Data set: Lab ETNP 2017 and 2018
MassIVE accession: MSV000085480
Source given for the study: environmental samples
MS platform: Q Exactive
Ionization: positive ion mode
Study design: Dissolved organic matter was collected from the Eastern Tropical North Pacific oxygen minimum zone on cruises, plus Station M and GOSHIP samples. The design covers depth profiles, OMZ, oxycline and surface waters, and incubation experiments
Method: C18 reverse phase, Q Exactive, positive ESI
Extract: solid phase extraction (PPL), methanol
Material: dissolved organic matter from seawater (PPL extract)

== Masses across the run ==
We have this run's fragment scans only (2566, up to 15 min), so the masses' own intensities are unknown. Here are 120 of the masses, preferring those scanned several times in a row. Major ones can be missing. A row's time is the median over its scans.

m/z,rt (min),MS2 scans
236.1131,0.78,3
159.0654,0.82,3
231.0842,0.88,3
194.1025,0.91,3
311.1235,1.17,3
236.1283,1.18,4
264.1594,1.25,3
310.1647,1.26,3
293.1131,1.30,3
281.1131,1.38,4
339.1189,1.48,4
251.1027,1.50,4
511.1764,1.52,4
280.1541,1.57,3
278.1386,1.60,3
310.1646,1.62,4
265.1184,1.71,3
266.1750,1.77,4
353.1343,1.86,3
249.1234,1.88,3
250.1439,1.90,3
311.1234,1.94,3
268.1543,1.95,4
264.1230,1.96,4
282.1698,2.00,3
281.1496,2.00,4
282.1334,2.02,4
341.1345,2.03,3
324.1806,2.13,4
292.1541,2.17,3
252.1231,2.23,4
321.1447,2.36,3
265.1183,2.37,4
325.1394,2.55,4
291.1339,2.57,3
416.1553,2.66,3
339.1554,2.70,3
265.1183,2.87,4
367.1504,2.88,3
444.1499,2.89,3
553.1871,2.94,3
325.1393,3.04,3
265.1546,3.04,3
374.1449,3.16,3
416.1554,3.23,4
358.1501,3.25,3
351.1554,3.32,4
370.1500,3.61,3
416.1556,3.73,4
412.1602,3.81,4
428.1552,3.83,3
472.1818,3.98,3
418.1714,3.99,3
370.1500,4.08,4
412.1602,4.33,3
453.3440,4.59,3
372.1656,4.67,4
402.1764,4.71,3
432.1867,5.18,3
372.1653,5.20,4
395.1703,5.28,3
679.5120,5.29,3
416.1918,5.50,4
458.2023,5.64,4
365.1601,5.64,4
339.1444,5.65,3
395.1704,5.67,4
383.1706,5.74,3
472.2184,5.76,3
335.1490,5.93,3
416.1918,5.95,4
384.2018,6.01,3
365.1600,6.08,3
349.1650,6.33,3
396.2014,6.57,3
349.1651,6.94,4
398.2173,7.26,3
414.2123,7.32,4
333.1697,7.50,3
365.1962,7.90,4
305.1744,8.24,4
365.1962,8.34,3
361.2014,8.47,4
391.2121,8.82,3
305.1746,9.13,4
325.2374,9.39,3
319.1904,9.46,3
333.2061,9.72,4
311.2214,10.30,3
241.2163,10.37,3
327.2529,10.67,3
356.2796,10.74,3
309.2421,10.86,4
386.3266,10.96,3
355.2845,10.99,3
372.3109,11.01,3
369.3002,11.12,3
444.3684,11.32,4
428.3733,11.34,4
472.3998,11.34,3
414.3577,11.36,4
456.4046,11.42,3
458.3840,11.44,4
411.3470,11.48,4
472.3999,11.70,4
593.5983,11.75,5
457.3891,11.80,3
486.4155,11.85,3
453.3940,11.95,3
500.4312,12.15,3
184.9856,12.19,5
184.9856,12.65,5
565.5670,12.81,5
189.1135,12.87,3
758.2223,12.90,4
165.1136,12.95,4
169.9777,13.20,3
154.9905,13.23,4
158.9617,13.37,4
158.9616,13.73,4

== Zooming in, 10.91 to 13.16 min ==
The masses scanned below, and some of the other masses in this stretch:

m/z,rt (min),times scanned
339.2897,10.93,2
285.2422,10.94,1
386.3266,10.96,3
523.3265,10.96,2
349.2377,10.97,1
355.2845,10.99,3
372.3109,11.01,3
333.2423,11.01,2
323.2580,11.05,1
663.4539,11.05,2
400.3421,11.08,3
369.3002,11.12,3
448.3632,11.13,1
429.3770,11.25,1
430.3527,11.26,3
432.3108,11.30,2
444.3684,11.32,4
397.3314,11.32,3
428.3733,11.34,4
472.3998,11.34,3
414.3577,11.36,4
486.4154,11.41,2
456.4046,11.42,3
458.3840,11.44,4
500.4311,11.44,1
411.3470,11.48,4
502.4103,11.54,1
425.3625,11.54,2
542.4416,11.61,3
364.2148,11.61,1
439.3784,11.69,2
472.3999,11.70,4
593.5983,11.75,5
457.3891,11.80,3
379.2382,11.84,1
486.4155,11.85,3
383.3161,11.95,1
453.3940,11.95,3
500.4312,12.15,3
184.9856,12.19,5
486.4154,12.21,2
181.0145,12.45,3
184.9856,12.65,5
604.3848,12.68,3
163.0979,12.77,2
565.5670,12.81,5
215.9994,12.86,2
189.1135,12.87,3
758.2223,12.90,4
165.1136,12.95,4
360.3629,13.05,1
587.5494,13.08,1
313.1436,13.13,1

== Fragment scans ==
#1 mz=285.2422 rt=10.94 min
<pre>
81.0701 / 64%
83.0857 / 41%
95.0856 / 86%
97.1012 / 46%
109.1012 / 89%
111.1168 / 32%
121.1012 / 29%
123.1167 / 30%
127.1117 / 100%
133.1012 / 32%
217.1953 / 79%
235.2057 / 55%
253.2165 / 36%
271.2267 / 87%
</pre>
Likely formula C17H32O3 ([M+H]+, ion C17H33O3+).
Ranked candidates for C17H32O3 [M+H]+:
0.10 methyl 12-oxohexadecanoate, CCCCC(=O)CCCCCCCCCCC(=O)OC
0.03 methyl 11-oxohexadecanoate, CCCCCC(=O)CCCCCCCCCC(=O)OC
0.87 not listed
Annotated peaks:
81.0701 C6H9+
83.0857 C6H11+
95.0856 C7H11+
97.1012 C7H13+
109.1012 C8H13+
111.1168 C8H15+
121.1012 C9H13+
123.1167 C9H15+
127.1117 C8H15O+
217.1953 C16H25+
235.2057 C16H27O+
253.2165 C16H29O2+
271.2267 C16H31O3+

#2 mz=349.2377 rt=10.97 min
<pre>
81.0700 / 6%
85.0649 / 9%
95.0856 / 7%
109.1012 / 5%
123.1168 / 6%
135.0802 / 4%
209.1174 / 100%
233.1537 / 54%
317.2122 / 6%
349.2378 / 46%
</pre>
The ion is C21H33O4+. This scan alone may not settle the call.
Annotated peaks:
81.0700 C6H9+
85.0649 C5H9O+
95.0856 C7H11+
109.1012 C8H13+
123.1168 C9H15+
135.0802 C9H11O+
209.1174 C12H17O3+
233.1537 C15H21O2+
317.2122 C20H29O3+
349.2378 C21H33O4+ (precursor)

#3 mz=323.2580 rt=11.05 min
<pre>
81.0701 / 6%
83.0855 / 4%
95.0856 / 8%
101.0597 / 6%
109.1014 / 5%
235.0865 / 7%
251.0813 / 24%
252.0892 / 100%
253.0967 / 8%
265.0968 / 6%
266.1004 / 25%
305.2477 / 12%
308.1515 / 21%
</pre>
Best ion formula, uncertain: C20H35O3+. Much of the strong signal is not assigned to this ion.

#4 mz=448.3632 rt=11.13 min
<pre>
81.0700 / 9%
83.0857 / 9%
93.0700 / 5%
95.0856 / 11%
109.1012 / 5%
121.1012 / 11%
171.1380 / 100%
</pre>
Likely formula C24H46O6 ([M+NH4]+, ion C24H50NO6+).
Annotated peaks:
81.0700 C6H9+
83.0857 C6H11+
93.0700 C7H9+
95.0856 C7H11+
109.1012 C8H13+
121.1012 C9H13+
171.1380 C10H19O2+

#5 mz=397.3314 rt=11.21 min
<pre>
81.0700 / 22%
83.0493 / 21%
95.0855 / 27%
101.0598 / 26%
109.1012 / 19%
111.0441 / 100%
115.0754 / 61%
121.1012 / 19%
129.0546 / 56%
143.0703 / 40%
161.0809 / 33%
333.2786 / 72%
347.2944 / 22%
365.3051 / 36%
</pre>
Likely formula C24H44O4 ([M+H]+, ion C24H45O4+).
Annotated peaks:
81.0700 C6H9+
83.0493 C5H7O+
95.0855 C7H11+
101.0598 C5H9O2+
109.1012 C8H13+
111.0441 C6H7O2+
115.0754 C6H11O2+
121.1012 C9H13+
129.0546 C6H9O3+
143.0703 C7H11O3+
161.0809 C7H13O4+
333.2786 C22H37O2+
347.2944 C23H39O2+
365.3051 C23H41O3+

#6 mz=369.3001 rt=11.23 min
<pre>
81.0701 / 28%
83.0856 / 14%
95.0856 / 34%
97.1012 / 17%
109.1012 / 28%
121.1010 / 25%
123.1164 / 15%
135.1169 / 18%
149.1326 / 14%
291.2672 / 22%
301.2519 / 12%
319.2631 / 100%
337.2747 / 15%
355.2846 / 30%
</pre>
Likely formula C22H40O4 ([M+H]+, ion C22H41O4+). Likely class: Fatty Acyls.
Annotated peaks:
81.0701 C6H9+
83.0856 C6H11+
95.0856 C7H11+
97.1012 C7H13+
109.1012 C8H13+
121.1010 C9H13+
123.1164 C9H15+
135.1169 C10H15+
149.1326 C11H17+
291.2672 C20H35O+
301.2519 C21H33O+
319.2631 C21H35O2+
337.2747 C21H37O3+
355.2846 C21H39O4+

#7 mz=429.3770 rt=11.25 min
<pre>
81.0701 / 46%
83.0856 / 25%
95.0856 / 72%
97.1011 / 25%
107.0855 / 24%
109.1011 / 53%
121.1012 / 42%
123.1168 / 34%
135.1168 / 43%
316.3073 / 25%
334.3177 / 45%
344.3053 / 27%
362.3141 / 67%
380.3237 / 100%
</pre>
Low-mass fragments fit 135.1168 C10H15+, 123.1168 C9H15+, 121.1012 C9H13+, 109.1011 C8H13+, 107.0855 C8H11+, 97.1011 C7H13+, 95.0856 C7H11+, 83.0856 C6H11+, 81.0701 C6H9+.

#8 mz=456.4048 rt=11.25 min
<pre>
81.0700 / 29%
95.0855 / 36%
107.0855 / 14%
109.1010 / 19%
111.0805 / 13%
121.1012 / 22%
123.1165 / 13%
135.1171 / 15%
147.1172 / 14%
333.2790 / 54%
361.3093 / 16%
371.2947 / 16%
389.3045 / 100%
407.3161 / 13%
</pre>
Likely formula C27H50O4 ([M+NH4]+, ion C27H54NO4+). This scan alone may not settle the call.
Annotated peaks:
81.0700 C6H9+
95.0855 C7H11+
107.0855 C8H11+
109.1010 C8H13+
111.0805 C7H11O+
121.1012 C9H13+
123.1165 C9H15+
135.1171 C10H15+
147.1172 C11H15+
361.3093 C24H41O2+

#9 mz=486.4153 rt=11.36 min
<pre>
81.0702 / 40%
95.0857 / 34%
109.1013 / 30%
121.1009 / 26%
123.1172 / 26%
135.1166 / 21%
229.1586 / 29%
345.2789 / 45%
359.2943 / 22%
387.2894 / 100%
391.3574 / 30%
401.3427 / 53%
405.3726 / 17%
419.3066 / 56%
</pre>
Likely formula C28H52O5 ([M+NH4]+, ion C28H56NO5+).
Annotated peaks:
81.0702 C6H9+
95.0857 C7H11+
109.1013 C8H13+
121.1009 C9H13+
123.1172 C9H15+
135.1166 C10H15+
229.1586 C16H21O+
391.3574 C26H47O2+
401.3427 C27H45O2+
405.3726 C27H49O2+

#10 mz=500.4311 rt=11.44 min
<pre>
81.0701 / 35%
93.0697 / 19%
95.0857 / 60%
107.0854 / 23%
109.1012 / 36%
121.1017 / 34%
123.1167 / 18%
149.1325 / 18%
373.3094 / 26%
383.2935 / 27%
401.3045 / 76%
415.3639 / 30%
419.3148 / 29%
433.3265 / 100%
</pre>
The ion is C29H58NO5+.
Annotated peaks:
81.0701 C6H9+
93.0697 C7H9+
95.0857 C7H11+
107.0854 C8H11+
109.1012 C8H13+
121.1017 C9H13+
123.1167 C9H15+
149.1325 C11H17+

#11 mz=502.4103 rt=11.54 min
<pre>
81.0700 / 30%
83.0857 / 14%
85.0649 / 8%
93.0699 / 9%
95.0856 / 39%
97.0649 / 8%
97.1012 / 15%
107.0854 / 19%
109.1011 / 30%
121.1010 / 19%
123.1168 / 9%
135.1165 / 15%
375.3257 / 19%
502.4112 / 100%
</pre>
Best ion formula, uncertain: C28H56NO6+.
Annotated peaks:
81.0700 C6H9+
83.0857 C6H11+
85.0649 C5H9O+
93.0699 C7H9+
95.0856 C7H11+
97.0649 C6H9O+
97.1012 C7H13+
107.0854 C8H11+
109.1011 C8H13+
121.1010 C9H13+
123.1168 C9H15+
135.1165 C10H15+
375.3257 C25H43O2+
502.4112 C28H56NO6+ (precursor)

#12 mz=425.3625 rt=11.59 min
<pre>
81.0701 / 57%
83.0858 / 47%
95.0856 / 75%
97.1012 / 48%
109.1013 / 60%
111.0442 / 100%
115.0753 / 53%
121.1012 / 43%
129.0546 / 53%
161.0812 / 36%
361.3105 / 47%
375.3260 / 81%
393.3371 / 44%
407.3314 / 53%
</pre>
Best ion formula, uncertain: C26H49O4+.
Annotated peaks:
81.0701 C6H9+
83.0858 C6H11+
95.0856 C7H11+
97.1012 C7H13+
109.1013 C8H13+
111.0442 C6H7O2+
115.0753 C6H11O2+
121.1012 C9H13+
129.0546 C6H9O3+
161.0812 C7H13O4+
361.3105 C24H41O2+
375.3260 C25H43O2+
393.3371 C25H45O3+

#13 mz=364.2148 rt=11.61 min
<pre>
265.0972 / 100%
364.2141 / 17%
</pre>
Candidate ion formulas, none certain: C17H34NO5S+, score 0.53. If right, neutral C17H33NO5S, [M+H]+.

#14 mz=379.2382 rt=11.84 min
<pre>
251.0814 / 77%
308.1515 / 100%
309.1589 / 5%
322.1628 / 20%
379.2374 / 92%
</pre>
[M+H]+ of C24H30N2O2; best candidate, uncertain: 1,4-bis(pentylamino)anthracene-9,10-dione, CCCCCNc1ccc(NCCCCC)c2c1C(=O)c1ccccc1C2=O. Likely class: Anthracenes.
Ranked candidates for C24H30N2O2 [M+H]+:
0.50 1,4-bis(pentylamino)anthracene-9,10-dione, CCCCCNc1ccc(NCCCCC)c2c1C(=O)c1ccccc1C2=O
0.10 1,4-bis(3-methylbutylamino)anthracene-9,10-dione, CC(C)CCNc1ccc(NCCC(C)C)c2c1C(=O)c1ccccc1C2=O
0.40 not listed
Annotated peaks:
251.0814 C15H11N2O2+
308.1515 C19H20N2O2+•
309.1589 C19H21N2O2+
379.2374 C24H31N2O2+ (precursor)

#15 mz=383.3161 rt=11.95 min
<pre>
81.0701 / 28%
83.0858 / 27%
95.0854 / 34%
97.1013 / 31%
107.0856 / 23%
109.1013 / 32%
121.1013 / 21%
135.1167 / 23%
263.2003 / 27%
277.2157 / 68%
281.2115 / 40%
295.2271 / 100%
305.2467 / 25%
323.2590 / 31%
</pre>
Candidate ion formulas, none certain: C23H43O4+, score 0.70. If right, neutral C23H42O4, [M+H]+. Under C23H43O4+: fragments: 323.2590 C20H35O3+, 305.2467 C20H33O2+, 295.2271 C18H31O3+, 281.2115 C17H29O3+, 135.1167 C10H15+, 121.1013 C9H13+, 109.1013 C8H13+, 107.0856 C8H11+, 97.1013 C7H13+, 95.0854 C7H11+, 83.0858 C6H11+, 81.0701 C6H9+.

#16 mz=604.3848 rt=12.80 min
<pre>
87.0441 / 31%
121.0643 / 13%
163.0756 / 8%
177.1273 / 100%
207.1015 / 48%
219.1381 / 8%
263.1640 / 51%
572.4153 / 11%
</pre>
Likely Cc1cc(CCC(=O)OCCOCCOCCOC(=O)CCc2cc(C)c(O)c(C(C)(C)C)c2)cc(C(C)(C)C)c1O (C34H50O8, [M+NH4]+). Likely class: Benzene and substituted derivatives.
Ranked candidates for C34H50O8 [M+NH4]+:
0.84 Cc1cc(CCC(=O)OCCOCCOCCOC(=O)CCc2cc(C)c(O)c(C(C)(C)C)c2)cc(C(C)(C)C)c1O
0.16 not listed
Annotated peaks:
87.0441 C4H7O2+
121.0643 C8H9O+
163.0756 C10H11O2+
177.1273 C12H17O+ (piece *Cc1cc(C)c(O)c(C(C)(C)C)c1)
207.1015 C12H15O3+
219.1381 C14H19O2+ (piece *C(=O)CCc1cc(C)c(O)c(C(C)(C)C)c1)
263.1640 C16H23O3+ (piece *CCOC(=O)CCc1cc(C)c(O)c(C(C)(C)C)c1)

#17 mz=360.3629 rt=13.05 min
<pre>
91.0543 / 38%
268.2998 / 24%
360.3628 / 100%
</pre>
Cetalkonium, CCCCCCCCCCCCCCCC[N+](C)(C)Cc1ccccc1 or a close isomer (C25H46N, [M]+). Likely class: Benzene and substituted derivatives.
Annotated peaks:
91.0543 C7H7+
268.2998 C18H38N+
360.3628 C25H46N+ (precursor)

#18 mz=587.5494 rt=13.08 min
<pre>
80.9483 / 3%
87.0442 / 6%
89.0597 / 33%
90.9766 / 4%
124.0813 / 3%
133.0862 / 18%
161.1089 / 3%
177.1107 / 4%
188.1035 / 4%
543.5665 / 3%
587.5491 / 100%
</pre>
Best ion formula, uncertain: C36H72N2NaO2+. Another ion of the same compound would help confirm this.
Annotated peaks:
87.0442 C4H7O2+
587.5491 C36H72N2NaO2+ (precursor)

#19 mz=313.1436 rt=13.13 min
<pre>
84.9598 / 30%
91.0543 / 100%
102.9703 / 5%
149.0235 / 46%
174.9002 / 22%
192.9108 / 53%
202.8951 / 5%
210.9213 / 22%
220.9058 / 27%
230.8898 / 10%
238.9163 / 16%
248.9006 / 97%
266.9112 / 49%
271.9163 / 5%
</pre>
Benzyl butyl phthalate, CCCCOC(=O)c1ccccc1C(=O)OCc1ccccc1 or a close isomer (C19H20O4, [M+H]+). Much of the strong signal is not assigned to this ion.

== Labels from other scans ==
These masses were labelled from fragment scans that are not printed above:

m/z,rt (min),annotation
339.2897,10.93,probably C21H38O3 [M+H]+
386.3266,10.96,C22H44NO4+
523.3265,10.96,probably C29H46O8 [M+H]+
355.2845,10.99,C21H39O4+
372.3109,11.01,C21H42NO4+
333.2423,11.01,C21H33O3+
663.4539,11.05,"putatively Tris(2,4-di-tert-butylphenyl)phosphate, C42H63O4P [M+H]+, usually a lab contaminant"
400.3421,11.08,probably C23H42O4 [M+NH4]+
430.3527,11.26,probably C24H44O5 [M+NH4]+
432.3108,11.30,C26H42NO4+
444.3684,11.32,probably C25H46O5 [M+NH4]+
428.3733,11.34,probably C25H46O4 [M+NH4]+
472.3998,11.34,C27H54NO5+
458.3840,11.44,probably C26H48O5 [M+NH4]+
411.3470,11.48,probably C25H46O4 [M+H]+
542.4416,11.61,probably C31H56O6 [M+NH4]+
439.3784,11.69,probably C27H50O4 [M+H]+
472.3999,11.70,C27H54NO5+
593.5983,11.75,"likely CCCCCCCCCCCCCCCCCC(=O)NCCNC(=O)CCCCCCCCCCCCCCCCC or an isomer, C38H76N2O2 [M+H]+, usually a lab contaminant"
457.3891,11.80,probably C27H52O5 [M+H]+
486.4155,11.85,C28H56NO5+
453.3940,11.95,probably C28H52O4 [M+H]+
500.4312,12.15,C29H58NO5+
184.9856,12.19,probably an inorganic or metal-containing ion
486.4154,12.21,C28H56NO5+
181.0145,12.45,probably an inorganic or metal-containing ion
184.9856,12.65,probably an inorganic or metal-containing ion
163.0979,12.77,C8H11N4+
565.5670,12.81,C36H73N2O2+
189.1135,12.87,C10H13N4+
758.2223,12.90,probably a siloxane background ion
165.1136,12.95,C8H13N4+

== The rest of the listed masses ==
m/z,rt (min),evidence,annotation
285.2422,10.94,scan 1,probably C17H32O3 [M+H]+
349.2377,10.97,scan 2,probably C21H33O4+
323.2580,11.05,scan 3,tentatively C20H35O3+ (the spectrum may be mixed)
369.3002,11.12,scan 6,probably C22H40O4 [M+H]+
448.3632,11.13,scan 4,probably C24H46O6 [M+NH4]+
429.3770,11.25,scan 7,unassigned
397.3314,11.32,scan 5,probably C24H44O4 [M+H]+
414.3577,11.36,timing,probably [M+NH4]+ of the molecule that gives 397.3314 (C24H44O4)
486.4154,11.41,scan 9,probably C28H52O5 [M+NH4]+
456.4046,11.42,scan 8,probably C27H50O4 [M+NH4]+
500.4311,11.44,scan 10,C29H58NO5+
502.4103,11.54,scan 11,tentatively C28H56NO6+
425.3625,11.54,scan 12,tentatively C26H49O4+
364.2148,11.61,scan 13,unassigned
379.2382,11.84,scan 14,"tentatively 1,4-bis(pentylamino)anthracene-9,10-dione, C24H30N2O2 [M+H]+, usually a lab contaminant"
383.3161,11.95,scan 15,unassigned
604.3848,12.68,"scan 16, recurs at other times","likely Cc1cc(CCC(=O)OCCOCCOCCOC(=O)CCc2cc(C)c(O)c(C(C)(C)C)c2)cc(C(C)(C)C)c1O, C34H50O8 [M+NH4]+, usually a lab contaminant (perhaps background, or a peak's tail)"
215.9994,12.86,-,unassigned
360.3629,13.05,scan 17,"Cetalkonium or an isomer, C25H46N [M]+, usually a lab contaminant"
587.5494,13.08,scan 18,tentatively C36H72N2NaO2+
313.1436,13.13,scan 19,"likely Benzyl butyl phthalate or an isomer, C19H20O4 [M+H]+ (the spectrum may be mixed), usually a lab contaminant"

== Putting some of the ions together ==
- At 11.32 min, 2 masses probably come from one molecule, C24H44O4: 397.3314 [M+H]+ and 414.3577 [M+NH4]+.